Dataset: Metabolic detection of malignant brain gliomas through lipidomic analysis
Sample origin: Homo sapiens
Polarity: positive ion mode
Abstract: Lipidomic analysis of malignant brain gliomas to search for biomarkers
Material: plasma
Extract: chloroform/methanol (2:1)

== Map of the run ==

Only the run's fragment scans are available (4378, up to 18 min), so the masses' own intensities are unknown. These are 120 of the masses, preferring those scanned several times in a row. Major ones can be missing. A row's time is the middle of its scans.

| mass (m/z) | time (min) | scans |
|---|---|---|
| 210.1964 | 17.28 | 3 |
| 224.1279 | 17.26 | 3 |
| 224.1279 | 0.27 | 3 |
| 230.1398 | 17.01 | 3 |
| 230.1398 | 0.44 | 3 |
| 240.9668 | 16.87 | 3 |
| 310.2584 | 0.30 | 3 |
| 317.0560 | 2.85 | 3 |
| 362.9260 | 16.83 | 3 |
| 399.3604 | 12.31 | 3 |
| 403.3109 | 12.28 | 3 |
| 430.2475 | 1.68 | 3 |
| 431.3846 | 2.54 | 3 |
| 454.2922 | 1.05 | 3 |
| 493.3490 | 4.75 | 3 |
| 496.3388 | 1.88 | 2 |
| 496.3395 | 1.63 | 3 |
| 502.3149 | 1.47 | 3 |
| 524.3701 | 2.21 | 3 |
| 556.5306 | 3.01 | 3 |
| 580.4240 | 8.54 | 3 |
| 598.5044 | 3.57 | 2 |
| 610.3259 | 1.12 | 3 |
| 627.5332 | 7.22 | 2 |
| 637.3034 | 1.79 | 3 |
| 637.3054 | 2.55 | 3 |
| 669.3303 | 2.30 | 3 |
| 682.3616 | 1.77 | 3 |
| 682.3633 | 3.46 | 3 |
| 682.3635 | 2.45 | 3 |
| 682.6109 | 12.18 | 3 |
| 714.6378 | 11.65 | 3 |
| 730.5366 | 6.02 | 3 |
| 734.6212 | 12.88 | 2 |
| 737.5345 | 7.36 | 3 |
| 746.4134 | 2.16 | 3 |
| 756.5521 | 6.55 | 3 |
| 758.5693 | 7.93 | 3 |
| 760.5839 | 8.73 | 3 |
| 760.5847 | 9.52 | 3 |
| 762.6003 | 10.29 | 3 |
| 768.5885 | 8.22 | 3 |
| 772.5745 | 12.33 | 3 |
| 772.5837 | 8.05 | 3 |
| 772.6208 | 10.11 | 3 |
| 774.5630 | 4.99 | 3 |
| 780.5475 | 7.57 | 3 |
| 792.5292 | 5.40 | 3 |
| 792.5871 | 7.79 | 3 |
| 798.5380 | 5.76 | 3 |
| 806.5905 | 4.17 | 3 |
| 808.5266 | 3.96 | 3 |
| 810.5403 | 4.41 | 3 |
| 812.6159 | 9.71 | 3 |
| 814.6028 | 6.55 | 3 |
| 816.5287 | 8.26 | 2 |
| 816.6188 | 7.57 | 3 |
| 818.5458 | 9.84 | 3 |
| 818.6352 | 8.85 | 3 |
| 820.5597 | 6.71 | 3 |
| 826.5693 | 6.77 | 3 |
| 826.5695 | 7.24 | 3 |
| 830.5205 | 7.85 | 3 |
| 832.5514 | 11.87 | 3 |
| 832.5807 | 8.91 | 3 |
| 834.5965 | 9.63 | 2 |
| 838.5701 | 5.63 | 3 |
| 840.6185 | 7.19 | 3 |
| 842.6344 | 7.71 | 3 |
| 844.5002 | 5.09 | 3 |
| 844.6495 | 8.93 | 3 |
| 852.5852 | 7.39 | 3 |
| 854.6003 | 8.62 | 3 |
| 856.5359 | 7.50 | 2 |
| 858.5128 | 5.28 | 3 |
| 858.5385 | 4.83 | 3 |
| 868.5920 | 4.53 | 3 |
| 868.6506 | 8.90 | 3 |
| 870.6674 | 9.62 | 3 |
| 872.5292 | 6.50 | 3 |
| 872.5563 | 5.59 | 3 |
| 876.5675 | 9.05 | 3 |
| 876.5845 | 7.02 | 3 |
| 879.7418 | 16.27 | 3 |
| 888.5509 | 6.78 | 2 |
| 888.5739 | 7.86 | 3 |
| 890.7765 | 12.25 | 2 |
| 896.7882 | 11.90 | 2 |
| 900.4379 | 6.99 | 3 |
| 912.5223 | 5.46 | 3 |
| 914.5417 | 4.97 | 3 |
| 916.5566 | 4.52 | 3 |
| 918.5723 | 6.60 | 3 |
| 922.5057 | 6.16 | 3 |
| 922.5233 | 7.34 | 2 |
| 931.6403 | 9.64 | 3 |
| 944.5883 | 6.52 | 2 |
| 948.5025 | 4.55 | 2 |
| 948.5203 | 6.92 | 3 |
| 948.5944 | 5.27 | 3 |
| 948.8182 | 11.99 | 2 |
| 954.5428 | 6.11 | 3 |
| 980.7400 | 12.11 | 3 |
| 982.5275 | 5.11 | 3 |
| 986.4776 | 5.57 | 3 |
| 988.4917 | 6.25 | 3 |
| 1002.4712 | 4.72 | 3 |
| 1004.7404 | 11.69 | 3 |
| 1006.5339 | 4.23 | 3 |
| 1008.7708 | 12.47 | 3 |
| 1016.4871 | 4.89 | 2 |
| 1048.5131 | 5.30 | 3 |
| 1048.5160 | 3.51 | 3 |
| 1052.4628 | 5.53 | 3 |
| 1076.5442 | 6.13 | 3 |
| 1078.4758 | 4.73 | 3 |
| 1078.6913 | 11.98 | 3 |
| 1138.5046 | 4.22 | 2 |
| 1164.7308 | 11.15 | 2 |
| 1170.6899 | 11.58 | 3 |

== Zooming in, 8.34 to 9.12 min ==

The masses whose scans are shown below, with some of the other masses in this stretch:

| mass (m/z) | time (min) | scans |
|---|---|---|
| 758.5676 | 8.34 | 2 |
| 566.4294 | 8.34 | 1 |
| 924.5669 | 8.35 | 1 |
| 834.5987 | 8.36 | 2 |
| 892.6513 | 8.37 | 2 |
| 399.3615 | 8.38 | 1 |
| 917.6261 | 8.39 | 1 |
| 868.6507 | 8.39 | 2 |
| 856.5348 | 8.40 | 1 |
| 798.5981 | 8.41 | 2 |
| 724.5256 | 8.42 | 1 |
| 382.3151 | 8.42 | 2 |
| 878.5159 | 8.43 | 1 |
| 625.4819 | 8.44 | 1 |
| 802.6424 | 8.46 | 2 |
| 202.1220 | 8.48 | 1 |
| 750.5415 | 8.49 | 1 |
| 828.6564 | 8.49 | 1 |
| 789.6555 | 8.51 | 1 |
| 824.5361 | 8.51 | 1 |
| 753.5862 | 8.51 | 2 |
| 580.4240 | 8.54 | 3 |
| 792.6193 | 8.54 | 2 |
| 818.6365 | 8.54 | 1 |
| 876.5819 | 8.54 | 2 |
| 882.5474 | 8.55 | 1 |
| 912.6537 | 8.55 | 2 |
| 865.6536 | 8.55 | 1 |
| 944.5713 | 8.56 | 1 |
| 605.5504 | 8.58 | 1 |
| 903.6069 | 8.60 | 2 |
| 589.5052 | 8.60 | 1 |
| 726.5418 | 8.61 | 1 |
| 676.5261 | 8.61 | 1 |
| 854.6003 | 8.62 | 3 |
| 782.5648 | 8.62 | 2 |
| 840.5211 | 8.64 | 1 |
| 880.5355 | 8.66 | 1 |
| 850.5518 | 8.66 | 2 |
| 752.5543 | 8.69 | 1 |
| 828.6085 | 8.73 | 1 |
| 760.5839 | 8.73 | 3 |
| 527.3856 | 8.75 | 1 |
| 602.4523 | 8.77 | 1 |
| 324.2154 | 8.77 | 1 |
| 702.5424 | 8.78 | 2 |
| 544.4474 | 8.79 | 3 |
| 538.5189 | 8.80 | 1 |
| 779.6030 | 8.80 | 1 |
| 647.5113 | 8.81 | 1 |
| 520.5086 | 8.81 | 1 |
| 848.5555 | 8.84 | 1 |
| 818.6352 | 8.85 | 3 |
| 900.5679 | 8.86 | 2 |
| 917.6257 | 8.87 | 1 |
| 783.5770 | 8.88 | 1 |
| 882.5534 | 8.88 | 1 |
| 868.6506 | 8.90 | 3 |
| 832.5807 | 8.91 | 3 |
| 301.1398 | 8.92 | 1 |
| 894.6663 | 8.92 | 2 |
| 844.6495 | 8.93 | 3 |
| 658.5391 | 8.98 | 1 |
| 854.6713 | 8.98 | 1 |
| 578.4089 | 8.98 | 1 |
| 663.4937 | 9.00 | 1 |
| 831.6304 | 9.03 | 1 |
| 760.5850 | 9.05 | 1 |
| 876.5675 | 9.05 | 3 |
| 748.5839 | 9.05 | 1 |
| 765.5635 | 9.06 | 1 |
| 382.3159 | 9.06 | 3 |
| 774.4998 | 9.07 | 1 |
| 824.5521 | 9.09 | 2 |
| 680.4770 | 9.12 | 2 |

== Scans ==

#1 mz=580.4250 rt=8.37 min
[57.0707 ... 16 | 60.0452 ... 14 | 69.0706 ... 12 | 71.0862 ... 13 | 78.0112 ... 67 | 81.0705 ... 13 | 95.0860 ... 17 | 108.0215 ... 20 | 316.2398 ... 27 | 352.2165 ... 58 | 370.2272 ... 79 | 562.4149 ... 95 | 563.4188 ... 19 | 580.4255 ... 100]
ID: Precursor loses H2O to 562.4149. By mass alone: 95.0860 C7H11+, 81.0705 C6H9+, 71.0862 C5H11+, 69.0706 C5H9+, 60.0452 C2H6NO+, 57.0707 C4H9+.

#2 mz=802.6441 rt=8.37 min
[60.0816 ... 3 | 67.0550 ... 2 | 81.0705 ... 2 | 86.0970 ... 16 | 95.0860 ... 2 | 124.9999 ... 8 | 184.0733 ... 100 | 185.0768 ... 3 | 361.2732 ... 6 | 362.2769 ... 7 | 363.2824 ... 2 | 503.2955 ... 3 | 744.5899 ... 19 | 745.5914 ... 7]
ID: Tentatively the lipid SM 39:3;O3 (C44H85N2O7P, [M+NH4]+).
Assigned peaks: 86.0970: C5H12N+; 124.9999: C2H6O4P+; 744.5899: C42H83NO7P+ loss of C2H6N2

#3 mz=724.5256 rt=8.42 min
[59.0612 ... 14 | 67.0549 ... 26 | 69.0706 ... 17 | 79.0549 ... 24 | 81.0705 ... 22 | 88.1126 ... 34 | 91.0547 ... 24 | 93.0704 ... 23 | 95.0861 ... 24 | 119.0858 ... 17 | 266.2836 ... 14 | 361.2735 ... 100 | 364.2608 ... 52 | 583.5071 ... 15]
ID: Composition C41H75NO7P+; not identified further.
Assigned peaks: 67.0549: C5H7+; 69.0706: C5H9+; 79.0549: C6H7+; 81.0705: C6H9+; 88.1126: C5H14N+; 91.0547: C7H7+; 93.0704: C7H9+; 95.0861: C7H11+; 119.0858: C9H11+; 266.2836: C18H36N+; 361.2735: C23H37O3+; 364.2608: C18H39NO4P+; 583.5071: C39H67O3+ loss of C2H8NO4P

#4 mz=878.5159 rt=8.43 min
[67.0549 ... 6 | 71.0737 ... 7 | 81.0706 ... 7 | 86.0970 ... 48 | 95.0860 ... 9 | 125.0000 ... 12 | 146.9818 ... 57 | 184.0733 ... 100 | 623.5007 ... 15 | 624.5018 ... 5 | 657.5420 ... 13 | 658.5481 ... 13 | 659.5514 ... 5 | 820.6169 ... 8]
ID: By mass alone: 95.0860 C7H11+, 86.0970 C5H12N+, 81.0706 C6H9+, 67.0549 C5H7+.

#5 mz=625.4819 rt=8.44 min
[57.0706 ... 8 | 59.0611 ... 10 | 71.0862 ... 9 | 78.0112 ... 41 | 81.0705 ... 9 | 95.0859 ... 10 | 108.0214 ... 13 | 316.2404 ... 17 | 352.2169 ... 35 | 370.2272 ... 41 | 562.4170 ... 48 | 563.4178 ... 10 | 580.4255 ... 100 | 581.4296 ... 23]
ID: Precursor loses C2H7N to 580.4255. By mass alone: 95.0859 C7H11+, 81.0705 C6H9+, 71.0862 C5H11+, 59.0611 C2H7N2+, 57.0706 C4H9+.

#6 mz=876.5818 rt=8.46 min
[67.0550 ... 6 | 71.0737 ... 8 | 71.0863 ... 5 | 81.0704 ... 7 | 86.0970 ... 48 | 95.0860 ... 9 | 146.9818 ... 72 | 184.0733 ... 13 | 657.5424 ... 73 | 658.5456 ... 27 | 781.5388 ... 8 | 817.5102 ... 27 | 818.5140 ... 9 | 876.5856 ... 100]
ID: Precursor loses C3H9N to 817.5102. By mass alone: 95.0860 C7H11+, 86.0970 C5H12N+, 81.0704 C6H9+, 71.0863 C5H11+, 67.0550 C5H7+.

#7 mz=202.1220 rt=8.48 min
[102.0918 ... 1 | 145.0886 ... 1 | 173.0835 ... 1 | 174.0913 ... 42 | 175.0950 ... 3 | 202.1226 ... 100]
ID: Tentatively 6-ethoxy-2,4-dimethylquinoline, CCOc1ccc2nc(C)cc(C)c2c1 (C13H15NO, [M+H]+).
Possible structures for C13H15NO [M+H]+ (probability): 6-ethoxy-2,4-dimethylquinoline, CCOc1ccc2nc(C)cc(C)c2c1: 0.66; something else: 0.34
Assigned peaks: 174.0913: C11H12NO+ loss of C2H4; 202.1226: C13H16NO+ (precursor)

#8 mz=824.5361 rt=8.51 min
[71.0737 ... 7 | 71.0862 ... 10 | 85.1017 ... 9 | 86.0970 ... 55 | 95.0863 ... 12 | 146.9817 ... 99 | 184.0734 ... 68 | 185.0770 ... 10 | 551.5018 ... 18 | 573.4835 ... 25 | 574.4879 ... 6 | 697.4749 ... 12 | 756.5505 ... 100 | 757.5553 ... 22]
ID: Best ion formula, uncertain: C43H80NNaO10P+. This ion alone may not settle the call.
Assigned peaks: 71.0862: C5H11+; 85.1017: C6H13+; 86.0970: C5H12N+; 95.0863: C7H11+; 146.9817: C2H5NaO4P+

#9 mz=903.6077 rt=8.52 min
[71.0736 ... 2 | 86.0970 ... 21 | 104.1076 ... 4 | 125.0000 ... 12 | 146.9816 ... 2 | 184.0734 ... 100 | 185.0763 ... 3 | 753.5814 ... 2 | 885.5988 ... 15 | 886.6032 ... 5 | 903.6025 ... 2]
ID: Precursor loses H2O to 885.5988. By mass alone: 86.0970 C5H12N+.

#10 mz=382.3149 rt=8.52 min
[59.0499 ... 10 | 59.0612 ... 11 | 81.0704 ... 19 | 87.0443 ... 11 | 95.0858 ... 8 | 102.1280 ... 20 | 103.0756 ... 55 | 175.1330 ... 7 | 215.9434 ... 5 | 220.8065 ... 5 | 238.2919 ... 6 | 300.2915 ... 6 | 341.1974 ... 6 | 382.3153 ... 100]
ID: By mass alone: 102.1280 C6H16N+, 95.0858 C7H11+, 87.0443 C4H7O2+, 81.0704 C6H9+, 59.0612 C2H7N2+, 59.0499 C3H7O+.

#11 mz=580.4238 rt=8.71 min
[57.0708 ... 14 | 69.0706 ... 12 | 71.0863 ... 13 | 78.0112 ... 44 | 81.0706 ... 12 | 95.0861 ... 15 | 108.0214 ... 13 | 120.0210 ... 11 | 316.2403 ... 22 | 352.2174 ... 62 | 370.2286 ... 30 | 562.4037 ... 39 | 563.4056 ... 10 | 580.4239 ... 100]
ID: By mass alone: 95.0861 C7H11+, 81.0706 C6H9+, 71.0863 C5H11+, 69.0706 C5H9+, 57.0708 C4H9+.

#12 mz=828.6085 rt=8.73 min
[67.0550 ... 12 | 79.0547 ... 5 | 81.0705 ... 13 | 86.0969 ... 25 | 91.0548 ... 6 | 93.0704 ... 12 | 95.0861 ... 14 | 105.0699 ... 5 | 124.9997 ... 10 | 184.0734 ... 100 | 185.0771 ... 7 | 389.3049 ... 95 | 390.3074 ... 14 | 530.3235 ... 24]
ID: Best ion formula, uncertain: C46H87NO9P+. This ion alone may not settle the call.
Assigned peaks: 67.0550: C5H7+; 79.0547: C6H7+; 81.0705: C6H9+; 86.0969: C5H12N+; 91.0548: C7H7+; 93.0704: C7H9+; 95.0861: C7H11+; 105.0699: C8H9+; 124.9997: C2H6O4P+; 389.3049: C25H41O3+; 530.3235: C27H49NO7P+

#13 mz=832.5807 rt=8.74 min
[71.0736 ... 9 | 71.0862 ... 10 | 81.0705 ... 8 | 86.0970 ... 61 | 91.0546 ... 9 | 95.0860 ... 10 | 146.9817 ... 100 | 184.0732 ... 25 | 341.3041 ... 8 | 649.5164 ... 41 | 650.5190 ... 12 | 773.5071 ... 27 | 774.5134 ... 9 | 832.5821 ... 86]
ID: Best ion formula, uncertain: C46H84NNaO8P+.
Assigned peaks: 71.0862: C5H11+; 81.0705: C6H9+; 86.0970: C5H12N+; 91.0546: C7H7+; 95.0860: C7H11+; 146.9817: C2H5NaO4P+; 341.3041: C21H41O3+; 773.5071: C43H75NaO8P+ loss of C3H9N; 832.5821: C46H84NNaO8P+ (precursor)

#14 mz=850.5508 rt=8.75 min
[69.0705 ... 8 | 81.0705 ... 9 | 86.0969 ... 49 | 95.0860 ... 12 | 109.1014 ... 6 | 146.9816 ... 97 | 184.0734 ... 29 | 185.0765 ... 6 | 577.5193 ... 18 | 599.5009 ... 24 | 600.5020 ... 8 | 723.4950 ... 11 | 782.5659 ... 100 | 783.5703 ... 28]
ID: By mass alone: 109.1014 C8H13+, 95.0860 C7H11+, 86.0969 C5H12N+, 81.0705 C6H9+, 69.0705 C5H9+.

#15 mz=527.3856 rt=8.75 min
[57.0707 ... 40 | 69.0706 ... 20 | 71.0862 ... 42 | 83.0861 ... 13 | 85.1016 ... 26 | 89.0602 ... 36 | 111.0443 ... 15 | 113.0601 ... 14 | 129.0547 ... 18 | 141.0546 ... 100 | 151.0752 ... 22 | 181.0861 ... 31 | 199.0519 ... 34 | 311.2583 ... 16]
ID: By mass alone: 89.0602 C4H9O2+, 85.1016 C6H13+, 83.0861 C6H11+, 71.0862 C5H11+, 69.0706 C5H9+, 57.0707 C4H9+. Often a marker: 89.0602 (polyethylene glycol unit); isomers are possible. Formula candidates: C29H55N2O4S+, score 0.17; C30H56O5P+, score 0.14.

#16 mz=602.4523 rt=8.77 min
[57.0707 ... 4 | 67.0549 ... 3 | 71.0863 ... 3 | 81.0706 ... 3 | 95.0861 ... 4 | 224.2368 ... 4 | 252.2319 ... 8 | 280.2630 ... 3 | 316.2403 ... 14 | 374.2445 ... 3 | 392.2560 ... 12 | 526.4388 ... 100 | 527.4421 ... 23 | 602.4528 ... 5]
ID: Formula candidates: C35H60N3O5+, score 0.12.

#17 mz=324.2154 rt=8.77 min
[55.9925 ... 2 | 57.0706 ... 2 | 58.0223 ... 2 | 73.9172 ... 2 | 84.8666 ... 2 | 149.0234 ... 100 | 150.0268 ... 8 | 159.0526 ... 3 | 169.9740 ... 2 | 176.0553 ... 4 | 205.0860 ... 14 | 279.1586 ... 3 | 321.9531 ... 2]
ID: [M+NH4]+ of C18H26O4; a weak lead is 2-O-(3-methylbutyl) 1-O-pentyl benzene-1,2-dicarboxylate, CCCCCOC(=O)c1ccccc1C(=O)OCCC(C)C or something close to it.
Assigned peaks: 149.0234: C8H5O3+

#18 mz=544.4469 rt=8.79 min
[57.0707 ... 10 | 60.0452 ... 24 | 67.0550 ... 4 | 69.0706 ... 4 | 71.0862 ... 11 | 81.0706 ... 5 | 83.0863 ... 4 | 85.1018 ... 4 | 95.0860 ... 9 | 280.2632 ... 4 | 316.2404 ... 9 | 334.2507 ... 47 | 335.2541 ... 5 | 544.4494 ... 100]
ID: Formula candidates: C33H58N3O3+, score 0.79. If right, neutral C33H57N3O3, [M+H]+. Assuming C33H58N3O3+: assigned product ions: 334.2507 C19H32N3O2+, 316.2404 C19H30N3O+, 280.2632 C18H34NO+, 95.0860 C7H11+, 85.1018 C6H13+, 83.0863 C6H11+, 81.0706 C6H9+, 71.0862 C5H11+, 69.0706 C5H9+, 67.0550 C5H7+, 60.0452 C2H6NO+, 57.0707 C4H9+.

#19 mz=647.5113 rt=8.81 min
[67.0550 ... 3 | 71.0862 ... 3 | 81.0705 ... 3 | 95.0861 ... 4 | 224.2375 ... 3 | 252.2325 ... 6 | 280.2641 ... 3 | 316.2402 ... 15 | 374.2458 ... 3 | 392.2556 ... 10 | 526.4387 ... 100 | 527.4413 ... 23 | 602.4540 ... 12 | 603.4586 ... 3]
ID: Precursor loses C2H7N to 602.4540. Formula candidates: C35H72N2O6P+, score 0.14.

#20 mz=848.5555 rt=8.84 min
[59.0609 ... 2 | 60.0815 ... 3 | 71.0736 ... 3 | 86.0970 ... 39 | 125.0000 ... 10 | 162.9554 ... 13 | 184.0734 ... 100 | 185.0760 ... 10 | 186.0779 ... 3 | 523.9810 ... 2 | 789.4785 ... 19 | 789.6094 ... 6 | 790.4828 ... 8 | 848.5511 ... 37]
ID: Likely the lipid PC 38:4 (C46H84NO8P, [M+K]+). This ion alone may not settle the call.
Assigned peaks: 86.0970: C5H12N+; 162.9554: C2H5KO4P+; 848.5511: C46H84KNO8P+ (precursor)

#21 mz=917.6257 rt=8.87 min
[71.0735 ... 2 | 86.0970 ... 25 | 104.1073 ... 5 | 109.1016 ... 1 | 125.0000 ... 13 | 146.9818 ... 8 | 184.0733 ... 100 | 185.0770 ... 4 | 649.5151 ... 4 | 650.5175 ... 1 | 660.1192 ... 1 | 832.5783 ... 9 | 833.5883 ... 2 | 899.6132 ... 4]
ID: Best ion formula, uncertain: C48H90N2O12P+. This scan alone may not settle the call.
Assigned peaks: 86.0970: C5H12N+; 104.1073: C5H14NO+; 125.0000: C2H6O4P+; 899.6132: C48H88N2O11P+ loss of H2O

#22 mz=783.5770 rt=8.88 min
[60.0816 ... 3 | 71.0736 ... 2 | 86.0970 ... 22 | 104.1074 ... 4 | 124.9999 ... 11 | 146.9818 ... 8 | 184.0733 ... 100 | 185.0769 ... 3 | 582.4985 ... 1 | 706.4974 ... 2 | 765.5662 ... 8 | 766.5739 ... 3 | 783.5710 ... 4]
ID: Tentatively the lipid SM 37:1;O2 (C42H85N2O6P, [M+K]+). This ion alone may not settle the call.
Assigned peaks: 86.0970: C5H12N+; 765.5662: C42H83KN2O5P+ loss of H2O; 783.5710: C42H85KN2O6P+ (precursor)

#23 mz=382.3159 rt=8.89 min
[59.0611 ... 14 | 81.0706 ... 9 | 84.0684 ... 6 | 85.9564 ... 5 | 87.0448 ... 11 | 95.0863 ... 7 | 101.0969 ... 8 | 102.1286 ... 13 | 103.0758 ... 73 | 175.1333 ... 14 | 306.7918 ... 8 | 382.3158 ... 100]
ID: By mass alone: 102.1286 C6H16N+, 101.0969 C6H13O+, 95.0863 C7H11+, 87.0448 C4H7O2+, 81.0706 C6H9+, 59.0611 C2H7N2+.

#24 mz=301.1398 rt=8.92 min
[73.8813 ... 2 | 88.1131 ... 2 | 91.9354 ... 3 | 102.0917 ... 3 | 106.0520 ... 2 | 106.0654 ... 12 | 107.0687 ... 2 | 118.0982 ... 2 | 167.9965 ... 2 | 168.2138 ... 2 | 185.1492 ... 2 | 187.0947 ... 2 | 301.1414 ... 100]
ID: Best ion formula, uncertain: C16H22NaO4+. May be an in-source fragment.

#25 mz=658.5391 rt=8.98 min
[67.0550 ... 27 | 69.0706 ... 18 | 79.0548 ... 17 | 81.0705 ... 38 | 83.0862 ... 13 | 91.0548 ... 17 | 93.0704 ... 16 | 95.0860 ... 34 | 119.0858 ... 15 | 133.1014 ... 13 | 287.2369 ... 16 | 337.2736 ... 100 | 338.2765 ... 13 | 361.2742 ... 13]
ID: diacylglycerol; DG 18:2_20:4; C41H68O5; [M+NH4]+.
Assigned peaks: 67.0550: C5H7+; 69.0706: C5H9+; 79.0548: C6H7+; 81.0705: C6H9+; 83.0862: C6H11+; 91.0548: C7H7+; 93.0704: C7H9+; 95.0860: C7H11+; 119.0858: C9H11+; 133.1014: C10H13+; 287.2369: C20H31O+; 337.2736: C21H37O3+; 361.2742: C23H37O3+

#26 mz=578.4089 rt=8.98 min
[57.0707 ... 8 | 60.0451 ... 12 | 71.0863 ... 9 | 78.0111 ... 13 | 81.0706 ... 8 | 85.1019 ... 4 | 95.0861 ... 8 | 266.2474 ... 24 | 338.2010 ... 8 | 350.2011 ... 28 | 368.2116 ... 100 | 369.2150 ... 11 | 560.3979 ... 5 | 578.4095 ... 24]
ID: By mass alone: 95.0861 C7H11+, 81.0706 C6H9+, 71.0863 C5H11+, 60.0451 C2H6NO+, 57.0707 C4H9+. Formula candidates: C30H60NO7S+, score 0.10.

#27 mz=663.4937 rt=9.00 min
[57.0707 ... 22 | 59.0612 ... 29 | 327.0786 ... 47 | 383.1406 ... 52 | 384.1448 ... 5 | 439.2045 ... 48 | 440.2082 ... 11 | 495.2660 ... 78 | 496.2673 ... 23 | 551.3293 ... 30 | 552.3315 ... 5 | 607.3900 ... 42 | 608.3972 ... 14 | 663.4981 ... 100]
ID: Elutes with scan 25, and together they fit one molecule, C41H68O5, as [M+NH4]+ there and [M+Na]+ here. That would make the ion C41H68NaO5+.

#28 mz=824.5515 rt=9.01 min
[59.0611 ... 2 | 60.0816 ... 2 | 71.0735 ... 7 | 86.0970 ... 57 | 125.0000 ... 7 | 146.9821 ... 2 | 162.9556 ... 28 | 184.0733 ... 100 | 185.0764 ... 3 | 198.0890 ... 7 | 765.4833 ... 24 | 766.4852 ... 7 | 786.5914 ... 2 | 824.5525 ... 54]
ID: Precursor loses C3H9N to 765.4833. By mass alone: 86.0970 C5H12N+.

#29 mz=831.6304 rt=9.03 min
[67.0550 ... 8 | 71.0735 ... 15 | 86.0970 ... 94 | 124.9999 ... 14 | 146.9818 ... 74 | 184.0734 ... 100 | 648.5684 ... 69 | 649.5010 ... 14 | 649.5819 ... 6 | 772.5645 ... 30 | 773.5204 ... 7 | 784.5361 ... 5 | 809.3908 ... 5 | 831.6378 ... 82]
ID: Composition C47H89N2NaO6P+; not identified further. Class: Sphingolipids.
Assigned peaks: 67.0550: C5H7+; 86.0970: C5H12N+; 146.9818: C2H5NaO4P+; 649.5010: C39H70O5P+ loss of C8H19N2NaO; 772.5645: C44H80NNaO6P+ loss of C3H9N; 831.6378: C47H89N2NaO6P+ (precursor)

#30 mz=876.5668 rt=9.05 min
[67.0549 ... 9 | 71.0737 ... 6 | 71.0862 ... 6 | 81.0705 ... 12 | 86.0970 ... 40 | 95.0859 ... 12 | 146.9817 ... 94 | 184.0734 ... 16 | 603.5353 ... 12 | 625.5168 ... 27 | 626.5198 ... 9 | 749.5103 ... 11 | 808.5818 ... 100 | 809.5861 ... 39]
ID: By mass alone: 95.0859 C7H11+, 86.0970 C5H12N+, 81.0705 C6H9+, 71.0862 C5H11+, 67.0549 C5H7+.

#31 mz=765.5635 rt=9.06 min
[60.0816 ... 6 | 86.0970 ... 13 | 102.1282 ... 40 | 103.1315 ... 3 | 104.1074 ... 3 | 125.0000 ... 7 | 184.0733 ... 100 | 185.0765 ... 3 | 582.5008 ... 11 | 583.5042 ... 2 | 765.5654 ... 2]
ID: By mass alone: 102.1282 C6H16N+, 86.0970 C5H12N+, 60.0816 C3H10N+.

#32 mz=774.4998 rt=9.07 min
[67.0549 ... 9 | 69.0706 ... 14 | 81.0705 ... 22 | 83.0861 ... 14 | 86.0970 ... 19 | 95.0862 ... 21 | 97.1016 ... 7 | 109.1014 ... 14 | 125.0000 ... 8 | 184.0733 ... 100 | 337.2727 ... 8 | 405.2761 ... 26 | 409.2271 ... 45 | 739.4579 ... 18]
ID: By mass alone: 109.1014 C8H13+, 97.1016 C7H13+, 95.0862 C7H11+, 86.0970 C5H12N+, 83.0861 C6H11+, 81.0705 C6H9+, 69.0706 C5H9+, 67.0549 C5H7+.

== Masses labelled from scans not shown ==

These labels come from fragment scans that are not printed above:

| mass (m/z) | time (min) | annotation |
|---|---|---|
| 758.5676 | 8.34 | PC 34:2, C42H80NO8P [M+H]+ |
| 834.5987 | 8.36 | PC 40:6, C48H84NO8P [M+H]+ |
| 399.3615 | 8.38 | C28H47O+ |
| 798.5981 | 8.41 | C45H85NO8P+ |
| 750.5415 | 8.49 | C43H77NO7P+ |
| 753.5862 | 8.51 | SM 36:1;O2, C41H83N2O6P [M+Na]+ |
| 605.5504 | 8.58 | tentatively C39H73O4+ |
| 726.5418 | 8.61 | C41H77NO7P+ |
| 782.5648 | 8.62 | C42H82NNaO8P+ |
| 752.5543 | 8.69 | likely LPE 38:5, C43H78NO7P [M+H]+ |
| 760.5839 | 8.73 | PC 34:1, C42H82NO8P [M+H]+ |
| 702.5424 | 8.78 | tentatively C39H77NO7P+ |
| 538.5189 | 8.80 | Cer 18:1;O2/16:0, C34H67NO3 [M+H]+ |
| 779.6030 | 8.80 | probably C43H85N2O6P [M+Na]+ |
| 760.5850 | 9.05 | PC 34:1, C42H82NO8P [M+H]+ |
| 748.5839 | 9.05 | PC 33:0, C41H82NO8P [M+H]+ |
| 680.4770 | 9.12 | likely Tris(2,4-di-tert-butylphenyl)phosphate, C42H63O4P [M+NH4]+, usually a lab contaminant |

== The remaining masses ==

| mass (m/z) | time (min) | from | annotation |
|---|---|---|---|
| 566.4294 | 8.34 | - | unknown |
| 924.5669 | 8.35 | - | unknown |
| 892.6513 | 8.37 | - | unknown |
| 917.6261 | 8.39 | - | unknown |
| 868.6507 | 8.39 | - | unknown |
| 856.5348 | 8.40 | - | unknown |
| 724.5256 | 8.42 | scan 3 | C41H75NO7P+ |
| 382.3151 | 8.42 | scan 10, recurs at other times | unknown (perhaps background, or a peak's tail) |
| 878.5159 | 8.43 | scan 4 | unknown |
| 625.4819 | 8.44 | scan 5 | unknown |
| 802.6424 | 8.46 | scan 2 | tentatively SM 39:3;O3, C44H85N2O7P [M+NH4]+ |
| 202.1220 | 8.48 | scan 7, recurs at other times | tentatively 6-ethoxy-2,4-dimethylquinoline, C13H15NO [M+H]+ (perhaps background, or a peak's tail) |
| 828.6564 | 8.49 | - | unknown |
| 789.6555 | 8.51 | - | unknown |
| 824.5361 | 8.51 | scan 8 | tentatively C43H80NNaO10P+ |
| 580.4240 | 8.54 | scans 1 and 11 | unknown |
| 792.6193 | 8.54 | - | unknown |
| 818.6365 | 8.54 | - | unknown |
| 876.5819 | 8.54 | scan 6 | unknown |
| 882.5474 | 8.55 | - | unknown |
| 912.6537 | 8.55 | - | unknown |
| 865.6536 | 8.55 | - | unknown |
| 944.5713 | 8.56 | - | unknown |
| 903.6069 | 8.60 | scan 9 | unknown |
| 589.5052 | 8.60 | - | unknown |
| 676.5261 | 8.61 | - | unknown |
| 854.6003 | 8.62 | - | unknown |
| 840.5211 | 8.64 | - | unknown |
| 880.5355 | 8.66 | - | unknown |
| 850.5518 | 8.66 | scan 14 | unknown |
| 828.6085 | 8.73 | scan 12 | tentatively C46H87NO9P+ |
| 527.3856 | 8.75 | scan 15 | unknown |
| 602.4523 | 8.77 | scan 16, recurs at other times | unknown (perhaps background, or a peak's tail) |
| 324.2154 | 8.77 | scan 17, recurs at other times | tentatively 2-O-(3-methylbutyl) 1-O-pentyl benzene-1,2-dicarboxylate or an isomer, C18H26O4 [M+NH4]+, usually a lab contaminant (perhaps background, or a peak's tail) |
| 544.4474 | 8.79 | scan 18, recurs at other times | unknown (perhaps background, or a peak's tail) |
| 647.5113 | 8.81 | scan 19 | unknown |
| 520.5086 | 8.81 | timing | probably [M+H-H2O]+ of the molecule that gives 538.5189 (Cer 18:1;O2/16:0) |
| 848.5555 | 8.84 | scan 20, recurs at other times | likely PC 38:4, C46H84NO8P [M+K]+ (perhaps background, or a peak's tail) |
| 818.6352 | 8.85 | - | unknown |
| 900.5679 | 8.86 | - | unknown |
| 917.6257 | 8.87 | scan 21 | tentatively C48H90N2O12P+ |
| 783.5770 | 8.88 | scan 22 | tentatively SM 37:1;O2, C42H85N2O6P [M+K]+ |
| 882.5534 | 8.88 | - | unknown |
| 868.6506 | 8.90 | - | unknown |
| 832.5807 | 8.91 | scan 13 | tentatively C46H84NNaO8P+ |
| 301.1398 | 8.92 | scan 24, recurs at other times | tentatively C16H22NaO4+ (perhaps background, or a peak's tail) |
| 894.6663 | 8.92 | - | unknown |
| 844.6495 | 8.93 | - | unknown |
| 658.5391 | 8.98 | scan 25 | DG 18:2_20:4, C41H68O5 [M+NH4]+ |
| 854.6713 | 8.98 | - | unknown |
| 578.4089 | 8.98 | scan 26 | unknown |
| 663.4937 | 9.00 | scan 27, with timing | probably [M+Na]+ of the molecule that gives 658.5391 (DG 18:2_20:4) |
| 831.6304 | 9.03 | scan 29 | C47H89N2NaO6P+ |
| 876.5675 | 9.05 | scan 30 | unknown |
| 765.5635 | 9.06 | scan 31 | unknown |
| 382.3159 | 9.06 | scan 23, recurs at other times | unknown (perhaps background, or a peak's tail) |
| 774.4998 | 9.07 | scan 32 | unknown |
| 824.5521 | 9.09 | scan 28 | unknown |

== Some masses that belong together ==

- At 8.80 min, 2 masses probably come from one molecule, Cer 18:1;O2/16:0 (C34H67NO3): 538.5189 [M+H]+ and 520.5086 [M+H-H2O]+.
- At 8.98 min, 2 masses probably come from one molecule, DG 18:2_20:4 (C41H68O5): 658.5391 [M+NH4]+ and 663.4937 [M+Na]+.